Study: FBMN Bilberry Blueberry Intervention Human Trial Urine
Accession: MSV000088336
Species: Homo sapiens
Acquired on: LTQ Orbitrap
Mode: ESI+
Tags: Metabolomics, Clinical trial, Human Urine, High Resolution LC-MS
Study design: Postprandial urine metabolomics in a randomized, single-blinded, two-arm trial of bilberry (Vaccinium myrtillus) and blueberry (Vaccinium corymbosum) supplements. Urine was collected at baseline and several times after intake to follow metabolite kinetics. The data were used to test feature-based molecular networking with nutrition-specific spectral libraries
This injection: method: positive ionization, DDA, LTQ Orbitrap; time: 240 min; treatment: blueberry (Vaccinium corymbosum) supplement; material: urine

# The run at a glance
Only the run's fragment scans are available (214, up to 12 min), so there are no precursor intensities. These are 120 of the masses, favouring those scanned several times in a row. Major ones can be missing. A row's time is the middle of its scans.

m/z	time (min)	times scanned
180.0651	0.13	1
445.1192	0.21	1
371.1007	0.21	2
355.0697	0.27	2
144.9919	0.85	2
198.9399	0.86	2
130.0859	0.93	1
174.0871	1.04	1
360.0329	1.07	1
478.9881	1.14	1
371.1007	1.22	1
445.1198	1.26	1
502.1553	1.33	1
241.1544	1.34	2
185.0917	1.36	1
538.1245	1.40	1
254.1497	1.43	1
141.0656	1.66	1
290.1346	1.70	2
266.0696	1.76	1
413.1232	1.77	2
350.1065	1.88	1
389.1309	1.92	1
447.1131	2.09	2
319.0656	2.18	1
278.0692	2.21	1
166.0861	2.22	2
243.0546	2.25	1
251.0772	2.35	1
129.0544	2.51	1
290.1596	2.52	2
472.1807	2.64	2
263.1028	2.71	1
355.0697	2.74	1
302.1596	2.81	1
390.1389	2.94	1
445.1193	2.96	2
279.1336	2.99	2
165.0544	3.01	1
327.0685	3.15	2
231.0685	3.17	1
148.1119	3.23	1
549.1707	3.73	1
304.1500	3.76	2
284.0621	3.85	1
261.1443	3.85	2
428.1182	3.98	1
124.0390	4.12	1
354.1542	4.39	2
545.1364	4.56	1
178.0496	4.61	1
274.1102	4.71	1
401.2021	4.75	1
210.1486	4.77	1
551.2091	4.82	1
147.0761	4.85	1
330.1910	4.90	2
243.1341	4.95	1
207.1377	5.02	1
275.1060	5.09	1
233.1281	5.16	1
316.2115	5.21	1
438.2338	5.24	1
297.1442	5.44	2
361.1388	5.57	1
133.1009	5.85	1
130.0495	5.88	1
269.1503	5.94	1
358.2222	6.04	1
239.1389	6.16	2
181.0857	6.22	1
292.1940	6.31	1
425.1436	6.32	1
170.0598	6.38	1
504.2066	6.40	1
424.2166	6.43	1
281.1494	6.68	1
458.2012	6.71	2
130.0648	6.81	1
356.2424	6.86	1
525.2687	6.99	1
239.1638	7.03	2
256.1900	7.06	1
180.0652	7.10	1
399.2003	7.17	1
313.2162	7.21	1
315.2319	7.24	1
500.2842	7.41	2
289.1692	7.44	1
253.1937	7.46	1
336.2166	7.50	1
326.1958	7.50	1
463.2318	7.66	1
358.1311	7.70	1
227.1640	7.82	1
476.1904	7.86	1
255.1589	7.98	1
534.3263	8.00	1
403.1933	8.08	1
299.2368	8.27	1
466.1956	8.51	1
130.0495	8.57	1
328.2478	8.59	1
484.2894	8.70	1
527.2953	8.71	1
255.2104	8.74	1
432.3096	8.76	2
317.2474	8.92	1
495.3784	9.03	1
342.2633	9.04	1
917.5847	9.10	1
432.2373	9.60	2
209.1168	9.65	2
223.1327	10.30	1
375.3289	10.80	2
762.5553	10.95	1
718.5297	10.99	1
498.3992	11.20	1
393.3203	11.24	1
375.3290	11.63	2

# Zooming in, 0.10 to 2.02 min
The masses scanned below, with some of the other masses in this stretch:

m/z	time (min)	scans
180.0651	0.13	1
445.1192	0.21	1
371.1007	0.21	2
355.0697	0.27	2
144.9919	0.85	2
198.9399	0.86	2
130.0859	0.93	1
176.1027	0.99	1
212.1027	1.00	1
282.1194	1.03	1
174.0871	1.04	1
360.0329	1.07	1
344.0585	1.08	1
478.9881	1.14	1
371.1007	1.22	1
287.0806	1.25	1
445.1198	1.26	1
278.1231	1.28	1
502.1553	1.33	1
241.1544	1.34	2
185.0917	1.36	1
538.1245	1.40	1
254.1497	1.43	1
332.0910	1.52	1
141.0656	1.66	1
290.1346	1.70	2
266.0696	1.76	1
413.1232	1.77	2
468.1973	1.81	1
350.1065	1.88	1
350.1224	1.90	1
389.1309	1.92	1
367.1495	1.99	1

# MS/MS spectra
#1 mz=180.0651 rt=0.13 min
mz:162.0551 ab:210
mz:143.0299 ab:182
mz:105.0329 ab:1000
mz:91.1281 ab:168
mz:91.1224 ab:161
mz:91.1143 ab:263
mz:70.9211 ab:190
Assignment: C9H10NO3+; most likely C9H9NO3 as [M+H]+. No structure assigned. This scan alone may not settle the call.
Peak formulas, by exact mass: 105.0329: C7H5O+ (C2H5NO2 lost); 162.0551: C9H8NO2+ (H2O lost)
Possible structures for C9H9NO3 [M+H]+ (probability): Hippuric acid, O=C(O)CNC(=O)c1ccccc1, p=35%; O=C(O)CNC=C1C=CC=CC1=O, p=5%; other, p=60%

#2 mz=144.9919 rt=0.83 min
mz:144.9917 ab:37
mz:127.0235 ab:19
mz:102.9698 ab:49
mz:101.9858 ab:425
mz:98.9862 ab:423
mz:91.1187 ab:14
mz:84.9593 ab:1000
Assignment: Likely inorganic or metal-containing ion.

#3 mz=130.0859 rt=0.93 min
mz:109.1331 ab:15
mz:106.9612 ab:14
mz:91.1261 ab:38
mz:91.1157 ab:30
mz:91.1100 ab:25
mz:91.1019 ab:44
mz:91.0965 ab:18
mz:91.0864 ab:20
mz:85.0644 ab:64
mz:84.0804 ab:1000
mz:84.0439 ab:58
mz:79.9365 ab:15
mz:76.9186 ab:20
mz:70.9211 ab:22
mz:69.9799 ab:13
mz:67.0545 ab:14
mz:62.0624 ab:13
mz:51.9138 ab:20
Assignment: C6H12NO2+; most likely C6H11NO2 as [M+H]+. No structure assigned. This scan alone may not settle the call.
Peak formulas, by exact mass: 84.0439: C4H6NO+ (C2H6O lost); 84.0804: C5H10N+ (CH2O2 lost); 85.0644: C5H9O+ (CH3NO lost)
Possible structures for C6H11NO2 [M+H]+ (probability): cycloleucine, NC1(C(=O)O)CCCC1, p=21%; other, p=79%

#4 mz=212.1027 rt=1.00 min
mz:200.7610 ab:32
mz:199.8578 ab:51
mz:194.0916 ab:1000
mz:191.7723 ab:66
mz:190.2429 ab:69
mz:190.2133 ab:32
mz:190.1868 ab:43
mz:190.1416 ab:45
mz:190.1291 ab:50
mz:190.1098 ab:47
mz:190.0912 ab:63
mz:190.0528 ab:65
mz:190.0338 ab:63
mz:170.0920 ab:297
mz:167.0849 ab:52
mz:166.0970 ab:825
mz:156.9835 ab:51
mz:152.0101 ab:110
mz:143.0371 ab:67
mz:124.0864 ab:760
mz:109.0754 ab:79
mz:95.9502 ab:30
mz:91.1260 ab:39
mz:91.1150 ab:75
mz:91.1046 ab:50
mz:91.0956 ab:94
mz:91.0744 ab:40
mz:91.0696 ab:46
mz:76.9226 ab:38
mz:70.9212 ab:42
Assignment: Best ion formula, uncertain: C9H14N3O3+. The call may need more than this one scan.
Peak formulas, by exact mass: 109.0754: C6H9N2+; 124.0864: C6H10N3+ (C3H4O3 lost); 166.0970: C8H12N3O+ (CH2O2 lost); 170.0920: C7H12N3O2+ (C2H2O lost); 194.0916: C9H12N3O2+ (H2O lost)
Possible structures for C9H13N3O3 [M+H]+ (probability): N-Acetyl-1-methyl-histidine, CC(=O)NC(Cc1cn(C)cn1)C(=O)O, p=16%; N-Acetyl-3-methylhistidine, CC(=O)NC(Cc1cncn1C)C(=O)O, p=11%; other, p=73%

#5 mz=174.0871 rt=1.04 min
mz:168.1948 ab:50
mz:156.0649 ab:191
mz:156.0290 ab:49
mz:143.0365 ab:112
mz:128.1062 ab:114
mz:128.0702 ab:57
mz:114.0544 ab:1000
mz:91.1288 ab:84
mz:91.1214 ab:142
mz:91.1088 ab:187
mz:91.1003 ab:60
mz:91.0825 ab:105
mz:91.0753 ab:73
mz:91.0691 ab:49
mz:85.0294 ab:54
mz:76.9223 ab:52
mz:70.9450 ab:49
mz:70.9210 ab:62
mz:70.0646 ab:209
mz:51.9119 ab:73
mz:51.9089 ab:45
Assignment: Best ion formula, uncertain: C6H12N3O3+.
Peak formulas, by exact mass: 70.0646: C4H8N+; 91.0753: C4H11O2+ (C2HN3O lost); 114.0544: C5H8NO2+ (CH4N2O lost)
Possible structures for C6H11N3O3 [M+H]+ (probability): 2-oxoarginine, N=C(N)NCCCC(=O)C(=O)O, p=20%; 5-(hydrazinylmethylideneamino)-2-oxopentanoic acid, NN=CNCCCC(=O)C(=O)O, p=4%; other, p=76%

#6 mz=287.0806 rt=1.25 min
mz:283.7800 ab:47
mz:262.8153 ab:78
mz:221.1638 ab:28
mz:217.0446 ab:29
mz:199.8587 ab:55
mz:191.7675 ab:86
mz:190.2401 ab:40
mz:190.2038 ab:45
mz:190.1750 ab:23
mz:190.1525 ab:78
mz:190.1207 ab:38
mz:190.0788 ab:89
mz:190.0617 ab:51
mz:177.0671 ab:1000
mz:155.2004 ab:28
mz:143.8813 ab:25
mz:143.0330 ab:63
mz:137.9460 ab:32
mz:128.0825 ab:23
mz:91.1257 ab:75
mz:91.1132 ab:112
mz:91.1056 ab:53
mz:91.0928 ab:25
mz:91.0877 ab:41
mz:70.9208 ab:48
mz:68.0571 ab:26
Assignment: Best ion formula, uncertain: C9H21O6P2+.
Peak formulas, by exact mass: 177.0671: C7H14O3P+
Possible structures for C9H20O6P2 [M+H]+ (probability): CCC1(COP(C)(=O)OC)COP(C)(=O)OC1, p=38%; other, p=62%

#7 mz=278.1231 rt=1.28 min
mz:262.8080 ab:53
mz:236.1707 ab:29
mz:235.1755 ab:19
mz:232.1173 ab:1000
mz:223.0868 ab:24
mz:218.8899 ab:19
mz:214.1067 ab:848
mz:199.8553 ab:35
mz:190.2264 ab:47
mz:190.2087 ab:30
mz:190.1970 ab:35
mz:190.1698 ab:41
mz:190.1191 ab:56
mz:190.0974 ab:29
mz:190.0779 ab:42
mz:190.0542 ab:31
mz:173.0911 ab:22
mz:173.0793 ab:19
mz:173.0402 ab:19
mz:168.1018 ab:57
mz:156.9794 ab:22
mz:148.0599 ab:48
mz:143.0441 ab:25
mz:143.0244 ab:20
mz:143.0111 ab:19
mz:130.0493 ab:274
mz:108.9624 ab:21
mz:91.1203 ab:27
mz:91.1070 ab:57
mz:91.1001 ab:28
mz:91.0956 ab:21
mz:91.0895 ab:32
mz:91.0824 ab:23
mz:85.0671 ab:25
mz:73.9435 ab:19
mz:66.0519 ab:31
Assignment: C11H20NO7+; most likely C11H19NO7 as [M+H]+. No structure assigned.
Peak formulas, by exact mass: 130.0493: C5H8NO3+; 148.0599: C5H10NO4+; 168.1018: C9H14NO2+; 214.1067: C10H16NO4+ (CH2O2 + H2O lost); 232.1173: C10H18NO5+ (CH2O2 lost)

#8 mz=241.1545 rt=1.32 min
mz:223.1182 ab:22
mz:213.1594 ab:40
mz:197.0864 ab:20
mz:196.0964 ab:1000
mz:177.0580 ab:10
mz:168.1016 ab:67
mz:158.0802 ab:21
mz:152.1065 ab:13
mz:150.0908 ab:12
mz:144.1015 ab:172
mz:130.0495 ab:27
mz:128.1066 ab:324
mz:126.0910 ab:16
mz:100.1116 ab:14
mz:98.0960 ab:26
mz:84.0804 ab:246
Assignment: Ion formula C12H21N2O3+; adduct and structure open.
Peak formulas, by exact mass: 84.0804: C5H10N+; 128.1066: C7H14NO+; 144.1015: C7H14NO2+ (C5H7NO lost); 168.1016: C9H14NO2+ (C3H7NO lost); 196.0964: C10H14NO3+ (C2H7N lost); 213.1594: C11H21N2O2+ (CO lost)

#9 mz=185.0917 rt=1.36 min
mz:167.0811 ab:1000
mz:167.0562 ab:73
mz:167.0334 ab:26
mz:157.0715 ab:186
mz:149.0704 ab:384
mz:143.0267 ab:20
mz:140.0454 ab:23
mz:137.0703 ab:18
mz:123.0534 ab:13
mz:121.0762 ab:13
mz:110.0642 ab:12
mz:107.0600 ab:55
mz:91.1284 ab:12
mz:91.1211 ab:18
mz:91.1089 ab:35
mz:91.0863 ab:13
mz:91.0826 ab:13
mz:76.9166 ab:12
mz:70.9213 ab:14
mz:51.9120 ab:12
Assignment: Best ion formula, uncertain: C8H13N2O3+. The call may need more than this one scan.
Peak formulas, by exact mass: 107.0600: C6H7N2+ (C2H6O3 lost); 149.0704: C8H9N2O+ (2 H2O lost); 167.0811: C8H11N2O2+ (H2O lost)
Possible structures for C8H12N2O3 [M+H]+ (probability): 4-pyrazin-2-ylbutane-1,2,3-triol, OCC(O)C(O)Cc1cnccn1, p=13%; 3-[3-(hydroxymethyl)pyrazin-2-yl]propane-1,2-diol, OCc1nccnc1CC(O)CO, p=13%; other, p=74%

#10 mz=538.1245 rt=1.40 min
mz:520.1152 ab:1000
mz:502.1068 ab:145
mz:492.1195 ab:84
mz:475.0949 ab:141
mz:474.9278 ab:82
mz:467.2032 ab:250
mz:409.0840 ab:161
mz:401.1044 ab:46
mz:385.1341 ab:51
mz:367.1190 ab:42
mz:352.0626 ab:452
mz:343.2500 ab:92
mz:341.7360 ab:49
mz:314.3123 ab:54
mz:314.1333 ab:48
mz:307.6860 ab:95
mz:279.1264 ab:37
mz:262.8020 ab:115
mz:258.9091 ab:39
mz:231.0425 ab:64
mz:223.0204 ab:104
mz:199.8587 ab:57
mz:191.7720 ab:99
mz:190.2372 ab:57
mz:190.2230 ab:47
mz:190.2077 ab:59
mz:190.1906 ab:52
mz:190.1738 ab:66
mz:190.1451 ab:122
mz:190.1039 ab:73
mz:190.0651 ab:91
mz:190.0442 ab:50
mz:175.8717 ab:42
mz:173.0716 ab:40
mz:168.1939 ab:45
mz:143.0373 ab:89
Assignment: Unassigned.

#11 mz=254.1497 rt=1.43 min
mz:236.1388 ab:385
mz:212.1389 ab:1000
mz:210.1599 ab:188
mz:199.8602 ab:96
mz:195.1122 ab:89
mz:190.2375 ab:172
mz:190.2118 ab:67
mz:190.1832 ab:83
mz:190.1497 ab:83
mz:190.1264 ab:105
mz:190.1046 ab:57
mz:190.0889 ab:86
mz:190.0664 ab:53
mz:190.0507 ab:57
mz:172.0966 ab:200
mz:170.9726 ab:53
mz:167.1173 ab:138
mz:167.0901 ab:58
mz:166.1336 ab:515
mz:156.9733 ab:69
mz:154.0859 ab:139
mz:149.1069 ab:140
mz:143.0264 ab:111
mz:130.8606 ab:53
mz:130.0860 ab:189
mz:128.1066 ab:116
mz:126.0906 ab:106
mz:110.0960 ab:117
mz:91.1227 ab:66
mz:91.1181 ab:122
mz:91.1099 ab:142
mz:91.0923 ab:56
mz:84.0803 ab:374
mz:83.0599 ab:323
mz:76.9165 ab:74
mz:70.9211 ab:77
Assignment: C12H20N3O3+; most likely C12H19N3O3 as [M+H]+. No structure assigned.
Peak formulas, by exact mass: 83.0599: C4H7N2+; 84.0803: C5H10N+; 110.0960: C7H12N+; 126.0906: C7H12NO+; 128.1066: C7H14NO+; 130.0860: C6H12NO2+; 149.1069: C9H13N2+; 154.0859: C8H12NO2+; 166.1336: C9H16N3+ (C3H4O3 lost); 167.1173: C9H15N2O+ (C3H5NO2 lost); 172.0966: C8H14NO3+ (C4H6N2 lost); 195.1122: C10H15N2O2+ (C2H5NO lost); 210.1599: C11H20N3O+ (CO2 lost); 212.1389: C10H18N3O2+ (C2H2O lost); 236.1388: C12H18N3O2+ (H2O lost)

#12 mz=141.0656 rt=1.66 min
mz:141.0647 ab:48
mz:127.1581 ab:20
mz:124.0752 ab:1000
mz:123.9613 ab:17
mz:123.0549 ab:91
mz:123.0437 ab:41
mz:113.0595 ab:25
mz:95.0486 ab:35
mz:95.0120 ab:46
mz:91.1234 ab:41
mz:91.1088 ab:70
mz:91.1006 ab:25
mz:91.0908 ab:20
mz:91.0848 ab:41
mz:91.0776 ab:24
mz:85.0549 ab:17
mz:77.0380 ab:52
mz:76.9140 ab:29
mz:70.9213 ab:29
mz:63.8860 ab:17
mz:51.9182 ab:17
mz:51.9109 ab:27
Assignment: Not annotated.

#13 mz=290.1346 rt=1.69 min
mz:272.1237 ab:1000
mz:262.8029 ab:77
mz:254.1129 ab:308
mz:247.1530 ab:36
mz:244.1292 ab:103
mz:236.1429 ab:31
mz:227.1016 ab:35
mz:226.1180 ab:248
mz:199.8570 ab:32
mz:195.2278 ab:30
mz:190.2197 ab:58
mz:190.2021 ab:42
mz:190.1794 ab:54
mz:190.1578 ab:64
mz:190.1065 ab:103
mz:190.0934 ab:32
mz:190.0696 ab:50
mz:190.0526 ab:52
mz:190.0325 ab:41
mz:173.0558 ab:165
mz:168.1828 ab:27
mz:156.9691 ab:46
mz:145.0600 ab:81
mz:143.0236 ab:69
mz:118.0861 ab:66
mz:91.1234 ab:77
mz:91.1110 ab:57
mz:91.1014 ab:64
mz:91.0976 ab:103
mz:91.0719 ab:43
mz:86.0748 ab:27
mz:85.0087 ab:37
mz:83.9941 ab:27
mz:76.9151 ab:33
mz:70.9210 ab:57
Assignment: C11H20N3O6+; most likely C11H19N3O6 as [M+H]+. No structure assigned.
Peak formulas, by exact mass: 118.0861: C5H12NO2+; 145.0600: C5H9N2O3+; 173.0558: C6H9N2O4+; 190.0696: C7H12NO5+; 190.1065: C8H16NO4+; 226.1180: C10H16N3O3+ (CH2O2 + H2O lost); 244.1292: C10H18N3O4+ (CH2O2 lost); 254.1129: C11H16N3O4+ (2 H2O lost); 272.1237: C11H18N3O5+ (H2O lost)

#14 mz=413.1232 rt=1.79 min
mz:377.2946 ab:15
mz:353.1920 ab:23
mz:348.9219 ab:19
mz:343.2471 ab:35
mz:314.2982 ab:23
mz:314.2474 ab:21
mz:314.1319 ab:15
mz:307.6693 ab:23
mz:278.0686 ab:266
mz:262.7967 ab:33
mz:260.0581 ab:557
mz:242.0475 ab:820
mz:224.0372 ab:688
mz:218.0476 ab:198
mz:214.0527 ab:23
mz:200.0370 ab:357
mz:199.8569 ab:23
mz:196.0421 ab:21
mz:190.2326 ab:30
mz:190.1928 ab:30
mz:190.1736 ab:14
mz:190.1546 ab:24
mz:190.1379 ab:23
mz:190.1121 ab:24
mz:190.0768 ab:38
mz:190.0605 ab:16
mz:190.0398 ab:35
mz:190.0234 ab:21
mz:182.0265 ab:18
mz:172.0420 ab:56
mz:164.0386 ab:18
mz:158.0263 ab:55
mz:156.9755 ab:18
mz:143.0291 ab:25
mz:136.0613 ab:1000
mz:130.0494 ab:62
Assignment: C15H21N6O6S+; most likely C15H20N6O6S as [M+H]+. No structure assigned.
Peak formulas, by exact mass: 130.0494: C5H8NO3+; 136.0613: C5H6N5+; 158.0263: C6H8NO2S+; 172.0420: C7H10NO2S+; 200.0370: C8H10NO3S+; 218.0476: C8H12NO4S+; 224.0372: C10H10NO3S+; 242.0475: C10H12NO4S+; 260.0581: C10H14NO5S+; 278.0686: C10H16NO6S+
Possible structures for C15H20N6O6S [M+H]+ (probability): CC(=O)NC(CSCC1OC(n2cnc3c(N)ncnc32)C(O)C1O)C(=O)O (in silico), p=19%; other, p=81%

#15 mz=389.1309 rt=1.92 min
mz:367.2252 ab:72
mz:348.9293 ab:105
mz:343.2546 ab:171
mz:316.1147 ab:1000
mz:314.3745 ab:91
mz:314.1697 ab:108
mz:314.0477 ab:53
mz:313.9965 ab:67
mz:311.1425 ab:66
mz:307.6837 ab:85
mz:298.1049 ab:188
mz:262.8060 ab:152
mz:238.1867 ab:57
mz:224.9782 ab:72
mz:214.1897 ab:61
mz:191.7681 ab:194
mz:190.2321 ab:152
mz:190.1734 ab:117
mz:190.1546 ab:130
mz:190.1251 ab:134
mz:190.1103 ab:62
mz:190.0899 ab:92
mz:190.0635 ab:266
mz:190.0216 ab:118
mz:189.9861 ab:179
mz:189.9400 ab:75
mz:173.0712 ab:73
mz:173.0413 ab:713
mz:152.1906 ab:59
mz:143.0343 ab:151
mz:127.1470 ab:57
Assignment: Tentatively Tryptophan 2-C-mannoside, NC(Cc1c(C2OC(CO)C(O)C(O)C2O)[nH]c2ccccc12)C(=O)O (C17H22N2O7, [M+Na]+). This ion alone may not settle the call.
Peak formulas, by exact mass: 127.1470: C9H19+; 173.0413: C5H10NaO5+; 173.0712: C10H9N2O+; 190.0216: C5H6N2O6+•; 298.1049: C15H17NNaO4+ (C2H5NO3 lost); 316.1147: C15H19NNaO5+ (C2H3NO2 lost)

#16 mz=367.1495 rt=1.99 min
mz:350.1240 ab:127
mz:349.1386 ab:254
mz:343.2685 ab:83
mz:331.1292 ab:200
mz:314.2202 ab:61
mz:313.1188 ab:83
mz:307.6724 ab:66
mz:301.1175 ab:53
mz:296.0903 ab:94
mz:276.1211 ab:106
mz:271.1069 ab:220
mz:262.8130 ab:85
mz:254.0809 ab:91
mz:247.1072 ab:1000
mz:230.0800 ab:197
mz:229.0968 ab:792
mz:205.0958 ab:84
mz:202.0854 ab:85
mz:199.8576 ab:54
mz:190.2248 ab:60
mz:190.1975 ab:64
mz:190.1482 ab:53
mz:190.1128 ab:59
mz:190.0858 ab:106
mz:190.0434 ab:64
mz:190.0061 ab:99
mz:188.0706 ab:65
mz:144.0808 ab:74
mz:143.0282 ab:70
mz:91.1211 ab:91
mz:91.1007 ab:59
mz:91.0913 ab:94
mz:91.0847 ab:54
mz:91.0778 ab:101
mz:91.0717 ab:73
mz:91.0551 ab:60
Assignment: Elutes with scan 15, and the two masses fit one molecule, C17H22N2O7, as [M+Na]+ there and [M+H]+ here. Tentatively Tryptophan 2-C-mannoside, NC(Cc1c(C2OC(CO)C(O)C(O)C2O)[nH]c2ccccc12)C(=O)O (C17H22N2O7, [M+H]+).
Peak formulas, by exact mass: 144.0808: C10H10N+; 188.0706: C11H10NO2+; 190.0858: C11H12NO2+; 202.0854: C12H12NO2+; 205.0958: C11H13N2O2+; 229.0968: C13H13N2O2+; 230.0800: C13H12NO3+; 247.1072: C13H15N2O3+; 254.0809: C15H12NO3+; 271.1069: C15H15N2O3+; 296.0903: C17H14NO4+; 301.1175: C16H17N2O4+; 331.1292: C17H19N2O5+ (2 H2O lost); 349.1386: C17H21N2O6+ (H2O lost)
Possible structures for C17H22N2O7 [M+H]+ (probability): Tryptophan 2-C-mannoside, NC(Cc1c(C2OC(CO)C(O)C(O)C2O)[nH]c2ccccc12)C(=O)O, p=54%; 1-beta-D-Glucopyranosyl-L-tryptophan, NC(Cc1cn(C2OC(CO)C(O)C(O)C2O)c2ccccc12)C(=O)O, p=5%; O=C(O)C1Cc2c([nH]c3ccccc23)C(C(O)C(O)C(O)C(O)CO)N1, p=5%; other, p=36%

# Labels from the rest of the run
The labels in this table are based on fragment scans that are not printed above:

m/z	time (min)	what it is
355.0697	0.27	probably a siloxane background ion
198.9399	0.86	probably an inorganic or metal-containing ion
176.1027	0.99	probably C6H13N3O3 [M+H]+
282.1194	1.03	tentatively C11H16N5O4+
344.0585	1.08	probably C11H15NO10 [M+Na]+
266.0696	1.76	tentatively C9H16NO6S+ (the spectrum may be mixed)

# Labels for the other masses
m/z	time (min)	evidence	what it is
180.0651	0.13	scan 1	probably C9H9NO3 [M+H]+
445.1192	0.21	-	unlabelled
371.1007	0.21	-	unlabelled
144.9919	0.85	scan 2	probably an inorganic or metal-containing ion
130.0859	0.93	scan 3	probably C6H11NO2 [M+H]+
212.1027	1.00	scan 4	tentatively C9H14N3O3+
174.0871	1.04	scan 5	tentatively C6H12N3O3+
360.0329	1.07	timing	probably [M+K]+ of the molecule that gives 344.0585 (C11H15NO10)
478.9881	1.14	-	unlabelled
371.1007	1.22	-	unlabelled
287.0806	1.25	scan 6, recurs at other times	tentatively C9H21O6P2+ (perhaps background, or a peak's tail)
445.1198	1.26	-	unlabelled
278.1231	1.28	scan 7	probably C11H19NO7 [M+H]+
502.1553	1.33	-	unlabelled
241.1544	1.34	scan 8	C12H21N2O3+
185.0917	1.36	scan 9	tentatively C8H13N2O3+
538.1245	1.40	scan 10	unlabelled
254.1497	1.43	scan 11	probably C12H19N3O3 [M+H]+
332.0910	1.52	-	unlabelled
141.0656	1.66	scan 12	unlabelled
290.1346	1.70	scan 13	probably C11H19N3O6 [M+H]+
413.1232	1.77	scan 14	probably C15H20N6O6S [M+H]+
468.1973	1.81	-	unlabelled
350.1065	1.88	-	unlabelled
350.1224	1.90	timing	probably [M+H-NH3]+ of the molecule that gives 367.1495 (tentatively Tryptophan 2-C-mannoside)
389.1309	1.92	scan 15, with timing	probably [M+Na]+ of the molecule that gives 367.1495 (tentatively Tryptophan 2-C-mannoside)
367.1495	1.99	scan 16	tentatively Tryptophan 2-C-mannoside, C17H22N2O7 [M+H]+

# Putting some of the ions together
- At 1.08 min, 2 masses probably come from one molecule, C11H15NO10: 344.0585 [M+Na]+ and 360.0329 [M+K]+.
- At 1.99 min, 3 masses probably come from one molecule, tentatively Tryptophan 2-C-mannoside (C17H22N2O7): 367.1495 [M+H]+, 389.1309 [M+Na]+ and 350.1224 [M+H-NH3]+.